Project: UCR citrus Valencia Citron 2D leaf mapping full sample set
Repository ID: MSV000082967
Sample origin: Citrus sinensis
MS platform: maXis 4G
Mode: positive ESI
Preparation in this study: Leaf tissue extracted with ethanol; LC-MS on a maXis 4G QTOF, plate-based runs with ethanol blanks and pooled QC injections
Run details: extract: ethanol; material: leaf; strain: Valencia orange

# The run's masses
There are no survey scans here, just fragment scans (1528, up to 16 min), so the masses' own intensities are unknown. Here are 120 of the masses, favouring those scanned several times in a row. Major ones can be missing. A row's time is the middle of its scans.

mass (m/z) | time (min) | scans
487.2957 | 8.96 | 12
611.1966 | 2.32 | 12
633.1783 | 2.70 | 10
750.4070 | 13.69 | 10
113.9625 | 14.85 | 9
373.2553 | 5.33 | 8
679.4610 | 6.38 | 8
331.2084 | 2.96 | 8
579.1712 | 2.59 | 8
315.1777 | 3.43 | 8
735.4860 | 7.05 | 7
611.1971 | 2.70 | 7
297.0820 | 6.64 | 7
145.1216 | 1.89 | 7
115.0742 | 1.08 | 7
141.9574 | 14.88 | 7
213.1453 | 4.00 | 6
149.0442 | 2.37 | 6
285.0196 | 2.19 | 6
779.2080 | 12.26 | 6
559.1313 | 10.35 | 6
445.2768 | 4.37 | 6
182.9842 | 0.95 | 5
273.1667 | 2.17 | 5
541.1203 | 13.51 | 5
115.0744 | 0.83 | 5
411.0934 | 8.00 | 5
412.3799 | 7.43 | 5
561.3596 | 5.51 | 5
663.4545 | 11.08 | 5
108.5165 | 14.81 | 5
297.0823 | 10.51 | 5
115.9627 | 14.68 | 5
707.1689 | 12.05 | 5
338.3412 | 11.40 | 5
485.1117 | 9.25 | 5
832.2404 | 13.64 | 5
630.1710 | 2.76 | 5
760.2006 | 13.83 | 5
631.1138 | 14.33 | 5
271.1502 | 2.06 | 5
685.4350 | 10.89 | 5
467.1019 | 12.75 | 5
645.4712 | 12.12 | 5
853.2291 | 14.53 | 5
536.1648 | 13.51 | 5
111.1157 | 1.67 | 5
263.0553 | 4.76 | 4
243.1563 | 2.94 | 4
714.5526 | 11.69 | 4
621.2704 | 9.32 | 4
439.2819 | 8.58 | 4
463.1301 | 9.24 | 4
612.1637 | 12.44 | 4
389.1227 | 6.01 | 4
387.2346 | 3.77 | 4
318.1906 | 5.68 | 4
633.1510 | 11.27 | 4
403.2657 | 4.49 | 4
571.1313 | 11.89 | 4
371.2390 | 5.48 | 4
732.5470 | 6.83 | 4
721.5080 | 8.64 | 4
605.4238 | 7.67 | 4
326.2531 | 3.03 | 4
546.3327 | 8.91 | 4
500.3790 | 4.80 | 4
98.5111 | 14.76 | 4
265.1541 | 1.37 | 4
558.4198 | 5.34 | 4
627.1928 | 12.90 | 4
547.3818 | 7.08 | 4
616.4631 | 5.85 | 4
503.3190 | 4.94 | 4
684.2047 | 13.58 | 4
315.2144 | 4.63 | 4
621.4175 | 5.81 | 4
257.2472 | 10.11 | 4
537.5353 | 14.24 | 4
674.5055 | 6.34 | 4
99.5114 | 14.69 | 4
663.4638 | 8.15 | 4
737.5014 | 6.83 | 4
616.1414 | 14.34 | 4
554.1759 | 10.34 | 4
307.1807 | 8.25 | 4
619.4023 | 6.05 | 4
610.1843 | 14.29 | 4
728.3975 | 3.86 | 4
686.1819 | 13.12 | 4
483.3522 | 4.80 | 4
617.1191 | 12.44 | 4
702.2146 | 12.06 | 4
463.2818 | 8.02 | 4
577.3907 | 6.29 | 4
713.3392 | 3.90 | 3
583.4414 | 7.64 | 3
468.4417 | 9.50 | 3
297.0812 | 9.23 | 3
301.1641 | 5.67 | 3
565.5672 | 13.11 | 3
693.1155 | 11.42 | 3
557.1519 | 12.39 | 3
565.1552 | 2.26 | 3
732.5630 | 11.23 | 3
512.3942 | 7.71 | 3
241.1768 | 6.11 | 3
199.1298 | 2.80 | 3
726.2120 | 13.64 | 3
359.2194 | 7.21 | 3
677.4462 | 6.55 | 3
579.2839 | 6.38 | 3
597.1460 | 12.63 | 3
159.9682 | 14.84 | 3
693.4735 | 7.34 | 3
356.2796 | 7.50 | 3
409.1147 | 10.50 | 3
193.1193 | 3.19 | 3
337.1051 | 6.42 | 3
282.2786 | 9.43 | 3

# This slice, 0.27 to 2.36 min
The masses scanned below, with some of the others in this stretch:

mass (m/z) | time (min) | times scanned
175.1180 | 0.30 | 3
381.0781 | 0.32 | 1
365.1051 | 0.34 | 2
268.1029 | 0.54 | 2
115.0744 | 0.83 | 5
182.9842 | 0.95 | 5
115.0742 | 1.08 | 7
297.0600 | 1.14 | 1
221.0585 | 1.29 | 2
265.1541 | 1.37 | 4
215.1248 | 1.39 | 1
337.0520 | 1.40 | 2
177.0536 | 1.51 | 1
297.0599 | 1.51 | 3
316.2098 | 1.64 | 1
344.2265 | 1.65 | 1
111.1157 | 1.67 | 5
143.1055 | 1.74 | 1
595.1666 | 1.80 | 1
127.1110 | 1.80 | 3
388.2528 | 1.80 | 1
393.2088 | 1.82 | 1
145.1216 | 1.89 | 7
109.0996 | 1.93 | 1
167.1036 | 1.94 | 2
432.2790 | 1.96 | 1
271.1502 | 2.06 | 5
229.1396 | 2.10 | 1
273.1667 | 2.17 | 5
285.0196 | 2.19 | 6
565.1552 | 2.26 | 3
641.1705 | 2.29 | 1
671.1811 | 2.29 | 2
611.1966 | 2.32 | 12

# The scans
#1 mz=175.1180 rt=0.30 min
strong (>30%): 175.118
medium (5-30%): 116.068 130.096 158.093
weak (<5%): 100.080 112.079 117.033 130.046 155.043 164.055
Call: Tentatively Arginine, NC(N)=NCCCC(N)C(=O)O or a related isomer (C6H14N4O2, [M+H]+). Likely class: Carboxylic acids and derivatives.
Chance of each structure for C6H14N4O2 [M+H]+: Arginine, NC(N)=NCCCC(N)C(=O)O, p=0.39; 3-N-propylpropanedihydrazide, CCCN(N)C(=O)CC(=O)NN, p=0.04; other, p=0.57
Assigned peaks: m/z 175.118 precursor; m/z 158.093 C6H12N3O2+ (NH3 lost); m/z 130.096 C5H12N3O+ (CH3NO lost)

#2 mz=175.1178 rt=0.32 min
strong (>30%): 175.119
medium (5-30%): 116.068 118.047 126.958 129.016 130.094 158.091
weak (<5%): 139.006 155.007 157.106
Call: Tentatively Arginine, NC(N)=NCCCC(N)C(=O)O or a related isomer (C6H14N4O2, [M+H]+).

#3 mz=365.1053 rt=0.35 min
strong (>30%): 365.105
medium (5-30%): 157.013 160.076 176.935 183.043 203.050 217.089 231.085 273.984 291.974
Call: Best ion formula, uncertain: C12H22NaO11+. This scan alone may not settle the call.

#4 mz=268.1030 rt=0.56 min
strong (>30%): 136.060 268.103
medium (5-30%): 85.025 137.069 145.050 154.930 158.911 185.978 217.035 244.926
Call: Tentatively Adenosine, Nc1ncnc2c1ncn2C1OC(CO)C(O)C1O (C10H13N5O4, [M+H]+).
Chance of each structure for C10H13N5O4 [M+H]+: Adenosine, Nc1ncnc2c1ncn2C1OC(CO)C(O)C1O, p=0.52; other, p=0.48
Assigned peaks: m/z 268.103 precursor; m/z 136.060 C4H10NO4+

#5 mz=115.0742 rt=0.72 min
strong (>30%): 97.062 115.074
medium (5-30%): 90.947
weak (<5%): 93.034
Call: Composition C6H11O2+; not identified further. This scan alone may not settle the call.

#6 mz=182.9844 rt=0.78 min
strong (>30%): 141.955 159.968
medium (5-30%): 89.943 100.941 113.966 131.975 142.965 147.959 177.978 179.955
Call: Reads as inorganic or metal-containing ion.

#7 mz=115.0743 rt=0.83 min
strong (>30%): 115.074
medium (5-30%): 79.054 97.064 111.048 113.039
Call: C6H11O2+; most likely C6H10O2 as [M+H]+. No structure assigned. This scan alone may not settle the call.
Assigned peaks: m/z 97.064 C6H9O+ (H2O lost); m/z 79.054 C6H7+ (2 H2O lost)

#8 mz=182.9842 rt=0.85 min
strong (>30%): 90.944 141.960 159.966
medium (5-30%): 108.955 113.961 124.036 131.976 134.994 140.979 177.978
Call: Reads as inorganic or metal-containing ion.

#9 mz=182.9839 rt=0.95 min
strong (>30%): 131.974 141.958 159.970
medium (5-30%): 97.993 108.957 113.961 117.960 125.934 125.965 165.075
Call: Reads as inorganic or metal-containing ion.

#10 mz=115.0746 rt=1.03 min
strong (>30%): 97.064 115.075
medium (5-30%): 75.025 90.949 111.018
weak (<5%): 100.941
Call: C6H11O2+; most likely C6H10O2 as [M+H]+. No structure assigned.
Chance of each structure for C6H10O2 [M+H]+: Cyclopentanecarboxylic acid, O=C(O)C1CCCC1, p=0.08; Gamma-Caprolactone, CCC1CCC(=O)O1, p=0.04; other, p=0.88
Assigned peaks: m/z 115.075 precursor; m/z 97.064 C6H9O+ (H2O lost)

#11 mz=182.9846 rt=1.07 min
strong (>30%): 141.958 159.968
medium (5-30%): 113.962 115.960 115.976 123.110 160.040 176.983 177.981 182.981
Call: Reads as inorganic or metal-containing ion.

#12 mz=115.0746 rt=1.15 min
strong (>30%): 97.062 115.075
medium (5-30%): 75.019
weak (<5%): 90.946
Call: Composition C6H11O2+; not identified further. This scan alone may not settle the call.

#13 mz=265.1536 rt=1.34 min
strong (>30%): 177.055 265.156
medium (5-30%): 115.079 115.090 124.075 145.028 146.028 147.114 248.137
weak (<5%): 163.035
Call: [M+H]+ of C14H20N2O3, probably Feruloylputrescine, COc1cc(C=CC(=O)NCCCCN)ccc1O. Likely class: Cinnamic acids and derivatives.
Chance of each structure for C14H20N2O3 [M+H]+: Feruloylputrescine, COc1cc(C=CC(=O)NCCCCN)ccc1O, p=0.82; other, p=0.18
Assigned peaks: m/z 265.156 precursor; m/z 177.055 C10H9O3+ feruloyl acylium; m/z 145.028 C9H5O2+; m/z 124.075 C7H10NO+

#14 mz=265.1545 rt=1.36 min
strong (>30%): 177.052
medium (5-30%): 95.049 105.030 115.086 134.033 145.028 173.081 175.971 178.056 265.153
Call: Composition C14H21N2O3+; not identified further. This scan alone may not settle the call. Much of the strong signal is not assigned to this ion.

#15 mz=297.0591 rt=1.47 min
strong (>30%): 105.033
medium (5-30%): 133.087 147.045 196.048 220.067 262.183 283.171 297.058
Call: Best ion formula, uncertain: C13H13O8+. This scan alone may not settle the call.
Chance of each structure for C13H12O8 [M+H]+: 2-(2-benzoyloxy-2-oxoethyl)-2-hydroxybutanedioic acid, O=C(O)CC(O)(CC(=O)OC(=O)c1ccccc1)C(=O)O, p=0.07; 2-benzoyloxypropane-1,2,3-tricarboxylic acid, O=C(O)CC(CC(=O)O)(OC(=O)c1ccccc1)C(=O)O, p=0.05; other, p=0.88
Assigned peaks: m/z 297.058 precursor; m/z 105.033 C7H5O+

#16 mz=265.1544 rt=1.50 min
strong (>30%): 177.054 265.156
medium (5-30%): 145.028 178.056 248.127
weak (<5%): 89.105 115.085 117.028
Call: [M+H]+ of Feruloylputrescine (C14H20N2O3); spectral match. COc1cc(C=CC(=O)NCCCCN)ccc1O. Class: Phenylpropanoids and polyketides > Cinnamic acids and derivatives.
Assigned peaks: m/z 265.156 precursor; m/z 248.127 C14H18NO3+ (NH3 lost); m/z 177.054 C10H9O3+ feruloyl acylium; m/z 145.028 C9H5O2+; m/z 117.028 C3H5N2O3+; m/z 115.085 C5H11N2O+

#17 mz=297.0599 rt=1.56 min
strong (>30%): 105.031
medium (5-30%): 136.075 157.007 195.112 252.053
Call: Best ion formula, uncertain: C13H13O8+. This scan alone may not settle the call. Much of the strong signal is not assigned to this ion.

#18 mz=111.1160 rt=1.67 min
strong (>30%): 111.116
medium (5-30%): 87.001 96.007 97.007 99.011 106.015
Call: Best ion formula, uncertain: C8H15+. This scan alone may not settle the call.

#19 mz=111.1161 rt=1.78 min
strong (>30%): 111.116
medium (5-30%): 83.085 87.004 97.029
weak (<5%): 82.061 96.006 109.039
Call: Best ion formula, uncertain: C8H15+.

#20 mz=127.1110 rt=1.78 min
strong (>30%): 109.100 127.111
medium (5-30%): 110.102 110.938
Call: C8H15O+; most likely C8H14O as [M+H]+. No structure assigned.
Assigned peaks: m/z 127.111 precursor; m/z 109.100 C8H13+ (H2O lost)

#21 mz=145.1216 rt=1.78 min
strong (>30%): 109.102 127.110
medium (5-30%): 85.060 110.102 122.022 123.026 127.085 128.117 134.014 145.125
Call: C8H17O2+; most likely C8H16O2 as [M+H]+. No structure assigned. This scan alone may not settle the call.
Assigned peaks: m/z 127.110 C8H15O+ (H2O lost); m/z 109.102 C8H13+ (2 H2O lost)

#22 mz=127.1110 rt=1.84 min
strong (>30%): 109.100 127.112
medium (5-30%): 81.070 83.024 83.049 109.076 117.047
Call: C8H15O+; most likely C8H14O as [M+H]+. No structure assigned.
Chance of each structure for C8H14O [M+H]+: sulcatone, CC(=O)CCC=C(C)C, p=0.17; 1-Cyclohexylethanone, CC(=O)C1CCCCC1, p=0.04; Cyclooctanone, O=C1CCCCCCC1, p=0.03; other, p=0.76
Assigned peaks: m/z 127.112 precursor; m/z 109.100 C8H13+ (H2O lost); m/z 83.049 C5H7O+ (C3H8 lost); m/z 81.070 C6H9+ (C2H6O lost)

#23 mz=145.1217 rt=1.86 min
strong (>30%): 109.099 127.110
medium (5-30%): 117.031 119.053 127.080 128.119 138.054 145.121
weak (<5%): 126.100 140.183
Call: Composition C8H17O2+; not identified further. This scan alone may not settle the call.

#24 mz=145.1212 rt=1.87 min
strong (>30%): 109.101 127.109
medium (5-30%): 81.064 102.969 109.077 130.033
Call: Best ion formula, uncertain: C8H17O2+. This scan alone may not settle the call.

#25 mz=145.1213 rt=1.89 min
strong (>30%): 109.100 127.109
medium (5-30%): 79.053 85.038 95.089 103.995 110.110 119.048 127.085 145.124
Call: Best ion formula, uncertain: C8H17O2+. This scan alone may not settle the call.

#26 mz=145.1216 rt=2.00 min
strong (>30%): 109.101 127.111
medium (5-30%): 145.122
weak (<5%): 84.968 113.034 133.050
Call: Composition C8H17O2+; not identified further.
Assigned peaks: m/z 145.122 precursor; m/z 127.111 C8H15O+ (H2O lost); m/z 109.101 C8H13+ (2 H2O lost)

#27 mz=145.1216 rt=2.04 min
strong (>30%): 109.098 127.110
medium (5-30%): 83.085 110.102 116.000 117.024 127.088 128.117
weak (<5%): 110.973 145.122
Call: Composition C8H17O2+; not identified further. This scan alone may not settle the call.

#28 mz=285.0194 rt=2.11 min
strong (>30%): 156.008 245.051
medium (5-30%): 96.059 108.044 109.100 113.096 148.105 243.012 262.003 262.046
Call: Tentatively Sulfaclozine, Nc1ccc(S(=O)(=O)Nc2cncc(Cl)n2)cc1 or a related isomer (C10H9ClN4O2S, [M+H]+).

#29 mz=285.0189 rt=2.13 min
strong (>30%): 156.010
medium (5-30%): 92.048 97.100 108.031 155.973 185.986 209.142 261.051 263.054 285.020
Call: [M+H]+ of C10H9ClN4O2S; probably Sulfaclozine, Nc1ccc(S(=O)(=O)Nc2cncc(Cl)n2)cc1 or a near isomer. Likely class: Benzene and substituted derivatives.
Assigned peaks: m/z 285.020 precursor; m/z 156.010 C6H6NO2S+; m/z 92.048 C6H6N+

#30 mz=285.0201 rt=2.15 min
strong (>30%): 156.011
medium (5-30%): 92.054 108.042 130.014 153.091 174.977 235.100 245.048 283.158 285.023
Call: Tentatively Sulfachloropyridazine, Nc1ccc(S(=O)(=O)Nc2ccc(Cl)nn2)cc1 (C10H9ClN4O2S, [M+H]+). Likely class: Benzene and substituted derivatives.
Chance of each structure for C10H9ClN4O2S [M+H]+: Sulfachloropyridazine, Nc1ccc(S(=O)(=O)Nc2ccc(Cl)nn2)cc1, p=0.58; Sulfaclozine, Nc1ccc(S(=O)(=O)Nc2cncc(Cl)n2)cc1, p=0.29; other, p=0.13
Assigned peaks: m/z 285.023 precursor; m/z 156.011 C6H6NO2S+

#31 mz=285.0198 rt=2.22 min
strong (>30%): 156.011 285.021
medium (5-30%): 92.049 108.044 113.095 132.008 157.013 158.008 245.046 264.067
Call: Tentatively Sulfachloropyridazine, Nc1ccc(S(=O)(=O)Nc2ccc(Cl)nn2)cc1 (C10H9ClN4O2S, [M+H]+). Likely class: Benzene and substituted derivatives.
Chance of each structure for C10H9ClN4O2S [M+H]+: Sulfachloropyridazine, Nc1ccc(S(=O)(=O)Nc2ccc(Cl)nn2)cc1, p=0.58; Sulfaclozine, Nc1ccc(S(=O)(=O)Nc2cncc(Cl)n2)cc1, p=0.36; other, p=0.06
Assigned peaks: m/z 285.021 precursor; m/z 156.011 C6H6NO2S+; m/z 108.044 C6H6NO+; m/z 92.049 C6H6N+

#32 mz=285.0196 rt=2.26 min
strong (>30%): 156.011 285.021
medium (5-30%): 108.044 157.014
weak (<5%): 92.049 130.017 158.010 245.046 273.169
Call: Sulfachloropyridazine, Nc1ccc(S(=O)(=O)Nc2ccc(Cl)nn2)cc1; C10H9ClN4O2S, [M+H]+. No standard was run. Likely class: Benzene and substituted derivatives.
Chance of each structure for C10H9ClN4O2S [M+H]+: Sulfachloropyridazine, Nc1ccc(S(=O)(=O)Nc2ccc(Cl)nn2)cc1, p=0.90; Sulfaclozine, Nc1ccc(S(=O)(=O)Nc2cncc(Cl)n2)cc1, p=0.04; other, p=0.06
Assigned peaks: m/z 285.021 precursor; m/z 156.011 C6H6NO2S+; m/z 108.044 C6H6NO+

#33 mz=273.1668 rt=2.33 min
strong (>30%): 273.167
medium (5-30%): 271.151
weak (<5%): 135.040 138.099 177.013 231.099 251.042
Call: Composition C12H26NaO5+; not identified further. Another ion of the same compound would help confirm this.

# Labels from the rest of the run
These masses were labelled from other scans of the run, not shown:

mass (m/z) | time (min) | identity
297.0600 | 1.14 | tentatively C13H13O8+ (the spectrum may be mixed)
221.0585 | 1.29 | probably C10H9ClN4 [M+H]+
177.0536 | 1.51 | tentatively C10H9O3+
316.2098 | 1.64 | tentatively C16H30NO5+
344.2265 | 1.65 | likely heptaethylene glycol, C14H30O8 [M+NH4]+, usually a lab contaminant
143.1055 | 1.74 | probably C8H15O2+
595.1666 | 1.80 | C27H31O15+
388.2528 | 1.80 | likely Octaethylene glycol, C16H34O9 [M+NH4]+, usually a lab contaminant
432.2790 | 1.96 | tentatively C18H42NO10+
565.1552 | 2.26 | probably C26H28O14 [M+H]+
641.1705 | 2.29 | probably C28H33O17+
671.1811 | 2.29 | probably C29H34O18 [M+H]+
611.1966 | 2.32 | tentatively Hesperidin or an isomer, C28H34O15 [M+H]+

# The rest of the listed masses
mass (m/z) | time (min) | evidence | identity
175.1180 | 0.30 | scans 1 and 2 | tentatively Arginine or an isomer, C6H14N4O2 [M+H]+
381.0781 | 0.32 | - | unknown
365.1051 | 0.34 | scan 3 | tentatively C12H22NaO11+
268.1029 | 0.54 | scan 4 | tentatively Adenosine, C10H13N5O4 [M+H]+
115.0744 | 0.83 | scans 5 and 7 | probably C6H10O2 [M+H]+
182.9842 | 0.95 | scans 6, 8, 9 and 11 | probably an inorganic or metal-containing ion
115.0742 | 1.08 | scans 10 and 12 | probably C6H10O2 [M+H]+
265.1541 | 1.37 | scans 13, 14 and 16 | likely Feruloylputrescine, C14H20N2O3 [M+H]+
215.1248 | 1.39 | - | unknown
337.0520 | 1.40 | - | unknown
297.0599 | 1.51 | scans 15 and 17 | tentatively C13H13O8+
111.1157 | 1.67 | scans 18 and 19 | tentatively C8H15+
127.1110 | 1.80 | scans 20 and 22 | probably C8H14O [M+H]+
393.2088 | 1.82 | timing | probably [M+Na]+ of the molecule that gives 388.2528 (likely Octaethylene glycol), usually a lab contaminant
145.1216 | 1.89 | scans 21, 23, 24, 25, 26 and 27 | probably C8H16O2 [M+H]+
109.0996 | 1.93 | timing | probably [M+H-2H2O]+ of the molecule that gives 145.1216 (C8H16O2)
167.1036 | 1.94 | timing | probably [M+Na]+ of the molecule that gives 145.1216 (C8H16O2)
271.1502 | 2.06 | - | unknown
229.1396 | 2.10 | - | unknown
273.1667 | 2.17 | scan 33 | probably C12H26NaO5+
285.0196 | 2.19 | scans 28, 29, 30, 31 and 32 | likely Sulfaclozine or an isomer, C10H9ClN4O2S [M+H]+, often an added standard

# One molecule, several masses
- At 1.80 min, 2 masses probably come from one molecule, likely Octaethylene glycol (C16H34O9), usually a lab contaminant: 388.2528 [M+NH4]+ and 393.2088 [M+Na]+.
- At 1.89 min, 3 masses probably come from one molecule, C8H16O2: 145.1216 [M+H]+, 167.1036 [M+Na]+ and 109.0996 [M+H-2H2O]+.